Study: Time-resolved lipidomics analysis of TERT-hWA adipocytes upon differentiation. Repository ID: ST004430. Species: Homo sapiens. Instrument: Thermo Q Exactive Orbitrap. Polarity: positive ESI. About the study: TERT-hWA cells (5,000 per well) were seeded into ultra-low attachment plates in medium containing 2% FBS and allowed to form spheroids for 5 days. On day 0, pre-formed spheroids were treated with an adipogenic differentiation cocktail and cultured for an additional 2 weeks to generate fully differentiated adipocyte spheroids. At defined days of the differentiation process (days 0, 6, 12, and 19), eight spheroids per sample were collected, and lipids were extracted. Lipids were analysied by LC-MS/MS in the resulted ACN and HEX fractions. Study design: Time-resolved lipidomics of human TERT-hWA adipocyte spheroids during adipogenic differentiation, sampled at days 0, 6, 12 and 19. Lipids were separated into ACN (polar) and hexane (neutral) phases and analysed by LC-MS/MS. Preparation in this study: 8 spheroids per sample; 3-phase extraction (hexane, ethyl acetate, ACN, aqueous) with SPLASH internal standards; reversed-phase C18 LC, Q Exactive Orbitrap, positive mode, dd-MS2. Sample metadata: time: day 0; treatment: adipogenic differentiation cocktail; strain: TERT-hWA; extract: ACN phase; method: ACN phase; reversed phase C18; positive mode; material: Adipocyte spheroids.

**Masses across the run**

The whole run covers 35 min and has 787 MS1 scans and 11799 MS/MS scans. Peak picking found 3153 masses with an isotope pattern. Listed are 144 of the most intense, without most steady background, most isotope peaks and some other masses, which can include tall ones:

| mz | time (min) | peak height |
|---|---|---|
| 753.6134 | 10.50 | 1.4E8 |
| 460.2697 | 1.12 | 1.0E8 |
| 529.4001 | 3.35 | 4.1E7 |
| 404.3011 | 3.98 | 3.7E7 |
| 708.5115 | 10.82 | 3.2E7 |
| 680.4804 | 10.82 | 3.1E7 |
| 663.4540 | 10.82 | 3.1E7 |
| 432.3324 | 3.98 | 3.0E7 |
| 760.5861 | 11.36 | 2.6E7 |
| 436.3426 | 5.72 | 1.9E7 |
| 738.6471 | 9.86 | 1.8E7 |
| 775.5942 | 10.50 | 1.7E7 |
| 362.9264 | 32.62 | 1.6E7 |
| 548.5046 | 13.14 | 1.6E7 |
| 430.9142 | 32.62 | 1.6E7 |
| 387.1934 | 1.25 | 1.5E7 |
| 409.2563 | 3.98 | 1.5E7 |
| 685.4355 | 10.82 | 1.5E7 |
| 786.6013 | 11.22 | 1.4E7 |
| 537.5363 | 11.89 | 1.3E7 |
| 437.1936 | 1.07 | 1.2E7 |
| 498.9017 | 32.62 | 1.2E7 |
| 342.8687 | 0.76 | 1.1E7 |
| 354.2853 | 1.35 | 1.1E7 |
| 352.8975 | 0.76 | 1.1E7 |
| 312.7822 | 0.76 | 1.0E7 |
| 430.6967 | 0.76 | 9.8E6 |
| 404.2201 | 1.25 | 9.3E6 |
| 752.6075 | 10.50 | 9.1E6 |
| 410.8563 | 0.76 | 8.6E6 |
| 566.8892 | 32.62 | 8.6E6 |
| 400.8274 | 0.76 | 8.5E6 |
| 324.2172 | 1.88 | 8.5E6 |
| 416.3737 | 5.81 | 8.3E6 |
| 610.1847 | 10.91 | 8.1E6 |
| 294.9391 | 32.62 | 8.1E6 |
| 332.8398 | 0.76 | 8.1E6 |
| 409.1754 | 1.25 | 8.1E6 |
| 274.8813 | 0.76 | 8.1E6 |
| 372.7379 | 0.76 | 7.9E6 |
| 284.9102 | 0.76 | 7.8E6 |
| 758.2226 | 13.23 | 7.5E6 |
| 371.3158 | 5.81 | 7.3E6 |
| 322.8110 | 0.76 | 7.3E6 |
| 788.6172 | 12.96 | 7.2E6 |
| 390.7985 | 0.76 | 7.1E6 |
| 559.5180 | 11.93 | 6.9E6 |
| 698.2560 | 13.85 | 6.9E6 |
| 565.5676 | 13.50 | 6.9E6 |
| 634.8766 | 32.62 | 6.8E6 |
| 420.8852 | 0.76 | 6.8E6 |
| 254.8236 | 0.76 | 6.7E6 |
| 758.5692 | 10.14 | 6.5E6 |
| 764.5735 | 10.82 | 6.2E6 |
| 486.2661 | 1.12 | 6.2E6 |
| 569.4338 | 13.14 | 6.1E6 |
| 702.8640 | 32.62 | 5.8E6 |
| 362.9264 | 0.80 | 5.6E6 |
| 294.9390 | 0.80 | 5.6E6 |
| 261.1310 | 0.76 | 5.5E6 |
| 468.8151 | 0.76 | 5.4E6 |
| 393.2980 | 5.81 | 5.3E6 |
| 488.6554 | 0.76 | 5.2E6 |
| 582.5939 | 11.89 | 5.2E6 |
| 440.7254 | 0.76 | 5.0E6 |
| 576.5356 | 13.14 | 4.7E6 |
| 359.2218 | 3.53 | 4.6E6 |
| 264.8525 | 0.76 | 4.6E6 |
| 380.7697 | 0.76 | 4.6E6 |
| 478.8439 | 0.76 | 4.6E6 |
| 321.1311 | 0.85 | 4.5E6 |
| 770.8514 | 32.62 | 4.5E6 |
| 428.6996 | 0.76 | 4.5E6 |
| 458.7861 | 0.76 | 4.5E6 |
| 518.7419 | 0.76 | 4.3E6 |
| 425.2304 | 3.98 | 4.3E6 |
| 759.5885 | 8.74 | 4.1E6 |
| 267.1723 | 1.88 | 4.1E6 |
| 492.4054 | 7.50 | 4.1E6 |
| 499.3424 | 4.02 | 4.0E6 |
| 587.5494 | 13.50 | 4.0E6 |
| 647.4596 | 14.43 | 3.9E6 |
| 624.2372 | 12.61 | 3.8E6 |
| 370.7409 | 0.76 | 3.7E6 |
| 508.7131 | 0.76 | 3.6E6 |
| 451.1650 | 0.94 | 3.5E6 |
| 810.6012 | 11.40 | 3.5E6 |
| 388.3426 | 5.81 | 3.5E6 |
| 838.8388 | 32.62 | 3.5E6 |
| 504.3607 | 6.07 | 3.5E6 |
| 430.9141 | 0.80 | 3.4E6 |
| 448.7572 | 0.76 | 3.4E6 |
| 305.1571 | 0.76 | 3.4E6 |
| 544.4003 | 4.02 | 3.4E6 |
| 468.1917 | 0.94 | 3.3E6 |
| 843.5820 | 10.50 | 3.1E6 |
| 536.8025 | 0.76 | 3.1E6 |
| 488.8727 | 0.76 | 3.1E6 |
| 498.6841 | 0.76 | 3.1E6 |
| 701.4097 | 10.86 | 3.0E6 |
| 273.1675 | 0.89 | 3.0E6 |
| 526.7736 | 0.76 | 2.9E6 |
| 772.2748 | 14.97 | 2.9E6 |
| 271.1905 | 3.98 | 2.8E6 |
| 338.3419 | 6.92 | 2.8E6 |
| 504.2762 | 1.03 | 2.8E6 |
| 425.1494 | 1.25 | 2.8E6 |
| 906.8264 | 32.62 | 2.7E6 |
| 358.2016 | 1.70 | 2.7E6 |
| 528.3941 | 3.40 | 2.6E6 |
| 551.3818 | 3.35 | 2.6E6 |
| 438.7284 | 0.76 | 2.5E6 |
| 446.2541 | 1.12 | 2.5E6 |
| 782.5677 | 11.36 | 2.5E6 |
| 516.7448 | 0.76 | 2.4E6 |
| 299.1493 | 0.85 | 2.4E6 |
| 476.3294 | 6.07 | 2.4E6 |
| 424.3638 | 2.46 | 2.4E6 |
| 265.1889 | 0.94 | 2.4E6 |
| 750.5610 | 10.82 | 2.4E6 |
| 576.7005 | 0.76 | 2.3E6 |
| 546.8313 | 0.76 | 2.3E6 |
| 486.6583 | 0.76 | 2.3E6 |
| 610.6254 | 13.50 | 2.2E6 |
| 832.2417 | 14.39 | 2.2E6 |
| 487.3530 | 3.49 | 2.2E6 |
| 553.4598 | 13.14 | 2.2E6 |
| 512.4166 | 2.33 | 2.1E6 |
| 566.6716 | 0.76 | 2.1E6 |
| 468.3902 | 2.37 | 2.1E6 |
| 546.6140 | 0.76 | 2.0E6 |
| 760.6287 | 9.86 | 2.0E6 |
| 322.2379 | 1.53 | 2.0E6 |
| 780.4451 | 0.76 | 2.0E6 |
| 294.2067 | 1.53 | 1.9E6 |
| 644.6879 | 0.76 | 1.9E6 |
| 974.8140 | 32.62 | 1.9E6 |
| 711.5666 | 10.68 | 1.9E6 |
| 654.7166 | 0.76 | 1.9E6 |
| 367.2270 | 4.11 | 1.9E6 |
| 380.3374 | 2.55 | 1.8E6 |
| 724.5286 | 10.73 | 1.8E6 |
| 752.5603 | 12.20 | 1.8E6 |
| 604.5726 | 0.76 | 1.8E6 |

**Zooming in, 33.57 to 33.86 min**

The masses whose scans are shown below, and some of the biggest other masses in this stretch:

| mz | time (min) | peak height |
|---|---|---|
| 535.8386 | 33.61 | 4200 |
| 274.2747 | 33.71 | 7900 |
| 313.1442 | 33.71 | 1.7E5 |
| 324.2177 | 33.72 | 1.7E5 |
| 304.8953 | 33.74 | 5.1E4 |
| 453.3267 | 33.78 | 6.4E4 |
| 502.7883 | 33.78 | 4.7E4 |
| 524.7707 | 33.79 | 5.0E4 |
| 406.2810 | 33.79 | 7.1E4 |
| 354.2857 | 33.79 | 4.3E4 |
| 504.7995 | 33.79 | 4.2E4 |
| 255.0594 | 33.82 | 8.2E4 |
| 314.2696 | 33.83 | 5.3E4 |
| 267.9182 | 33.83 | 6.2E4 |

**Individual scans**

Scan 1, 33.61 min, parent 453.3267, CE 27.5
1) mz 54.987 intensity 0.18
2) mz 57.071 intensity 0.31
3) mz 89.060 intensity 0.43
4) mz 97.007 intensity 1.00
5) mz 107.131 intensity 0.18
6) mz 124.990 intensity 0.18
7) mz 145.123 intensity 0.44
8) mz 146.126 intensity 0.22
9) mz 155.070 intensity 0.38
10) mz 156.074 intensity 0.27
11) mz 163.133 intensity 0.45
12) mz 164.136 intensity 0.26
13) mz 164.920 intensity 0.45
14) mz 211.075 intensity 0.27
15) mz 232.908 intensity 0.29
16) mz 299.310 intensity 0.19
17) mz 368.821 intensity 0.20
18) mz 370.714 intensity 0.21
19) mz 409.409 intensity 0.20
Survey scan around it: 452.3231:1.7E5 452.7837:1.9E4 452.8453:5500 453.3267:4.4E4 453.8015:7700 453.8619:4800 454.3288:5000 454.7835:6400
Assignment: Composition C22H46NO8+; not identified further. The selected precursor is its M+1 isotope peak.

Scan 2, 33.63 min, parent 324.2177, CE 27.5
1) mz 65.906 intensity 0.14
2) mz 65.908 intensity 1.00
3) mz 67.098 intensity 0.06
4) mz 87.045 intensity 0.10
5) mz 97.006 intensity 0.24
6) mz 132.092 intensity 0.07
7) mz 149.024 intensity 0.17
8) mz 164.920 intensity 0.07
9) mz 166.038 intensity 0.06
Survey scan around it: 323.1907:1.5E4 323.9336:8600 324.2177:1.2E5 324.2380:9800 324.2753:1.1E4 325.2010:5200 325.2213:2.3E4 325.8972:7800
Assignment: Composition C18H30NO4+; not identified further. This scan alone may not settle the call. Some main peaks are unassigned, so the spectrum may be mixed.

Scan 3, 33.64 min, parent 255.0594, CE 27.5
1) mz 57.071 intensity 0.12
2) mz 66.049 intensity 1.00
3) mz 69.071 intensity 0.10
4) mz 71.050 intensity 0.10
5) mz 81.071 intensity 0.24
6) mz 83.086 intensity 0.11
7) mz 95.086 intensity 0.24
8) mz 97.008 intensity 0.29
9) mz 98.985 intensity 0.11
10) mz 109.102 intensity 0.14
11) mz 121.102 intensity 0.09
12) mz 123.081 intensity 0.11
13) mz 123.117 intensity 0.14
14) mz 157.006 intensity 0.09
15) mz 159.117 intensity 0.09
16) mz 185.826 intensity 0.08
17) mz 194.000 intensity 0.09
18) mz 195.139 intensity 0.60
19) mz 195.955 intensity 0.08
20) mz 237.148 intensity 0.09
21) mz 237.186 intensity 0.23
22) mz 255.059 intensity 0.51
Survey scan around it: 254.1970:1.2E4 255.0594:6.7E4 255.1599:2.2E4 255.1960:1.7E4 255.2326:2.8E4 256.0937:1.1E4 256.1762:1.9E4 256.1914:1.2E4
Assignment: No confident formula. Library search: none. The spectrum may be mixed.

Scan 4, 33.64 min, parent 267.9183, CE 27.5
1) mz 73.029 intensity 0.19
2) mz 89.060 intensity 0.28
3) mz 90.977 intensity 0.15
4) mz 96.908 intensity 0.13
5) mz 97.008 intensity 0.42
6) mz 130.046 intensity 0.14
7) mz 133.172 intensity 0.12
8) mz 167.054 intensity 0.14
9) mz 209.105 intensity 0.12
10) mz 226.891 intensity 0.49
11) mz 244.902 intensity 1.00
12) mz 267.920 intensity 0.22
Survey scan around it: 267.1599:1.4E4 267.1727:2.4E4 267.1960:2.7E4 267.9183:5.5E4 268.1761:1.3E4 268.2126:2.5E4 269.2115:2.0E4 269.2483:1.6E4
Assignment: Reads as inorganic or metal-containing ion. Estimated probability 0.80. The spectrum may be mixed.

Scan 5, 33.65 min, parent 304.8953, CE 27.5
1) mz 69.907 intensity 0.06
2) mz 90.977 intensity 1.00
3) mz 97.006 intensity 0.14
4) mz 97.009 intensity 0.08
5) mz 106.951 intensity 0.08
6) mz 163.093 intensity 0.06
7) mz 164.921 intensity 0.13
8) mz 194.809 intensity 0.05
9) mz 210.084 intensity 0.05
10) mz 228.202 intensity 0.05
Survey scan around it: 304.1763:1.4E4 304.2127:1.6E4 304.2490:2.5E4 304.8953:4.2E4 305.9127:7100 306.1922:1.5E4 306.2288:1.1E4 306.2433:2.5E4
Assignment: Reads as inorganic or metal-containing ion. This scan alone may not settle the call. Estimated probability 0.78.

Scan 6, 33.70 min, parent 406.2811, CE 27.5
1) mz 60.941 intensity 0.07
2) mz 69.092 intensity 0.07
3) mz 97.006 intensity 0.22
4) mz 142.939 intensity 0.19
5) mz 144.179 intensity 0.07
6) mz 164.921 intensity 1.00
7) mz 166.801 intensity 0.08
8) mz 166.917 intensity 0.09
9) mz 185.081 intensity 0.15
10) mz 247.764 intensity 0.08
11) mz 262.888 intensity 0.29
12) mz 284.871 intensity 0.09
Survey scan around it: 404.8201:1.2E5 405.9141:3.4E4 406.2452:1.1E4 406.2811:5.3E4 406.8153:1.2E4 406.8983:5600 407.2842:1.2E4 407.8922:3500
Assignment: Best ion formula, uncertain: C20H40NO7+. The call may need more than this one scan. Some main peaks are unassigned, so the spectrum may be mixed.

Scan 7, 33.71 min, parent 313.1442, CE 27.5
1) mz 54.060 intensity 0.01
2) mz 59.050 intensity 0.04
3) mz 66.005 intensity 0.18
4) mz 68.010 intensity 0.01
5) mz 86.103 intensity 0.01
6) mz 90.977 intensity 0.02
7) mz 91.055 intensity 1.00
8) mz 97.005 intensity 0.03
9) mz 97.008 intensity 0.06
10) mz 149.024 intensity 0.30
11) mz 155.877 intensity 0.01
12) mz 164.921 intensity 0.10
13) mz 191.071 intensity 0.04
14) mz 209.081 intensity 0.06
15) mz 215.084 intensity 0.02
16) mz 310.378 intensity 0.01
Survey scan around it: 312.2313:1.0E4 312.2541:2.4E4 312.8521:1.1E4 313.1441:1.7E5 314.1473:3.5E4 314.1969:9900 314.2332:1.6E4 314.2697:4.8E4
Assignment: Fragment formulas: 149.024 C8H5O3+, 91.055 C7H7+. Likely Benzyl butyl phthalate, CCCCOC(=O)c1ccccc1C(=O)OCc1ccccc1 or a close isomer (C19H20O4, [M+H]+). Estimated probability 0.89.

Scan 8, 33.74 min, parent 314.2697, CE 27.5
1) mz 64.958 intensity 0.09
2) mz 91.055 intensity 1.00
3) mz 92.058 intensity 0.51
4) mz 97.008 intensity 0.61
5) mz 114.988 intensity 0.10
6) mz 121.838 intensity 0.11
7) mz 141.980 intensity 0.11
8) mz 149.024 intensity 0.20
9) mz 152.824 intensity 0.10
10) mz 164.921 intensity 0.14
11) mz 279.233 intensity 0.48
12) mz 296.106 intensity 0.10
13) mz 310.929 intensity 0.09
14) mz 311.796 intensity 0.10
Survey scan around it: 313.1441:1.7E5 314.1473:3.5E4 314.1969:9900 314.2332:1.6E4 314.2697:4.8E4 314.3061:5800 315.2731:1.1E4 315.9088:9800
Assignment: Neutral losses: H2O + NH3 to 279.233. Assigned product ions: 279.233 C18H31O2+, 91.055 C7H7+. Tentatively the lipid FA 18:2;O (C18H32O3, [M+NH4]+). Some main peaks are unassigned, so the spectrum may be mixed. The spectrum may be mixed.

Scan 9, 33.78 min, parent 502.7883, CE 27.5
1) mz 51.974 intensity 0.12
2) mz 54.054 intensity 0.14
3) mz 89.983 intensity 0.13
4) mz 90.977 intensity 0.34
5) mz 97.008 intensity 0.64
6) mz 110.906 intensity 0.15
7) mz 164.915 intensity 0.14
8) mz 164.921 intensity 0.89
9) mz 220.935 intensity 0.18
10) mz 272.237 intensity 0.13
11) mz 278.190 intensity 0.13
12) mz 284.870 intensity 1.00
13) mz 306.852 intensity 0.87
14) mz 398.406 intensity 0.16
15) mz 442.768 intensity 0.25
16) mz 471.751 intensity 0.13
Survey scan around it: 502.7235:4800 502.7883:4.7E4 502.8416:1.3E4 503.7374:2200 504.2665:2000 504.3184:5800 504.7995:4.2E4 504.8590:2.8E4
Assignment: Reads as inorganic or metal-containing ion. Estimated probability 0.80.

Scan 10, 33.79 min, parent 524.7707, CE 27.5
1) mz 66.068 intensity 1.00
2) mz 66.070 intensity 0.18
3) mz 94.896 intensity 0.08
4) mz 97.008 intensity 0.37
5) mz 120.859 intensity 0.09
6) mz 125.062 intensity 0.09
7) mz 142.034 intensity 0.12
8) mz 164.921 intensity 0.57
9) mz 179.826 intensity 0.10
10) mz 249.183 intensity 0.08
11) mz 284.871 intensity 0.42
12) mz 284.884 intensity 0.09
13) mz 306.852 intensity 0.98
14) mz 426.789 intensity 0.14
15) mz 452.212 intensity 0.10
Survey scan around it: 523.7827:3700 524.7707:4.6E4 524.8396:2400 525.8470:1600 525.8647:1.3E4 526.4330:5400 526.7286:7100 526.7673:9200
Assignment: Reads as inorganic or metal-containing ion. Estimated probability 0.80.

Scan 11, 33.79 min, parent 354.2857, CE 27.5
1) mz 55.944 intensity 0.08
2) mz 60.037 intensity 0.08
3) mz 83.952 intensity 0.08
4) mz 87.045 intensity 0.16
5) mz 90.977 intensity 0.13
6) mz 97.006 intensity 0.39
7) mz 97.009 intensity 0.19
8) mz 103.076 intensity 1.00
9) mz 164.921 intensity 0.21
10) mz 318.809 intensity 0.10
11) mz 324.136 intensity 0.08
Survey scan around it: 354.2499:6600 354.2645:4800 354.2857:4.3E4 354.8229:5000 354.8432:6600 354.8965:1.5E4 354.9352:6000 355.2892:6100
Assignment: Tentatively CCCCOCCOCCOCOCCOCCOCCCC (C17H36O6, [M+NH4]+). This scan alone may not settle the call. Estimated probability 0.56.
Candidates for C17H36O6 [M+NH4]+, with the chance of each:
- CCCCOCCOCCOCOCCOCCOCCCC 0.56
- none of these 0.44

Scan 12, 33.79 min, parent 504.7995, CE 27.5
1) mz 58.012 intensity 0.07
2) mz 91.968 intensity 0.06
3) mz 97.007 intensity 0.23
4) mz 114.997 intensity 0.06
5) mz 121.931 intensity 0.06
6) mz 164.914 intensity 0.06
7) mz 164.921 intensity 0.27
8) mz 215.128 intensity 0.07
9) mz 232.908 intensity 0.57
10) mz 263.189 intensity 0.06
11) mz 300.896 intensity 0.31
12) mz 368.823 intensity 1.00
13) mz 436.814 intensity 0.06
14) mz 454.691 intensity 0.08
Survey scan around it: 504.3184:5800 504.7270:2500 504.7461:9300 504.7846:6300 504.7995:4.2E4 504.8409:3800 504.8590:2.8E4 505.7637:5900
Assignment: Reads as inorganic or metal-containing ion. Estimated probability 0.80. The spectrum may be mixed.

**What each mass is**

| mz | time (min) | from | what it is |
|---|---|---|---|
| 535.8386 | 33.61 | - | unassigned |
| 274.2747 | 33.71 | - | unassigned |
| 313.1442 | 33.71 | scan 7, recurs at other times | likely Benzyl butyl phthalate or an isomer, C19H20O4 [M+H]+, usually a lab contaminant (perhaps background, or a peak's tail) |
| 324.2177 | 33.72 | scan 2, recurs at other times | probably C18H30NO4+ (the spectrum may be mixed) (perhaps background, or a peak's tail) |
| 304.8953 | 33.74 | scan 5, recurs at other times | probably an inorganic or metal-containing ion (perhaps background, or a peak's tail) |
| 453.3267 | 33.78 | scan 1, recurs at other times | perhaps an isotope peak of C22H46NO8+ (perhaps background, or a peak's tail) |
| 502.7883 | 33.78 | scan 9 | probably an inorganic or metal-containing ion |
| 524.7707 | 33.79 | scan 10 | probably an inorganic or metal-containing ion |
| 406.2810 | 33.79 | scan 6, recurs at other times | tentatively C20H40NO7+ (the spectrum may be mixed) (perhaps background, or a peak's tail) |
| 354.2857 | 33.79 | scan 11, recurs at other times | tentatively CCCCOCCOCCOCOCCOCCOCCCC, C17H36O6 [M+NH4]+, usually a lab contaminant (perhaps background, or a peak's tail) |
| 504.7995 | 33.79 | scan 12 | probably an inorganic or metal-containing ion |
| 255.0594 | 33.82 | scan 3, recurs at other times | unassigned (perhaps background, or a peak's tail) |
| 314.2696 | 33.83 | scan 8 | tentatively FA 18:2;O, C18H32O3 [M+NH4]+ (the spectrum may be mixed) |
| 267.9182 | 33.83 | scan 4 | probably an inorganic or metal-containing ion |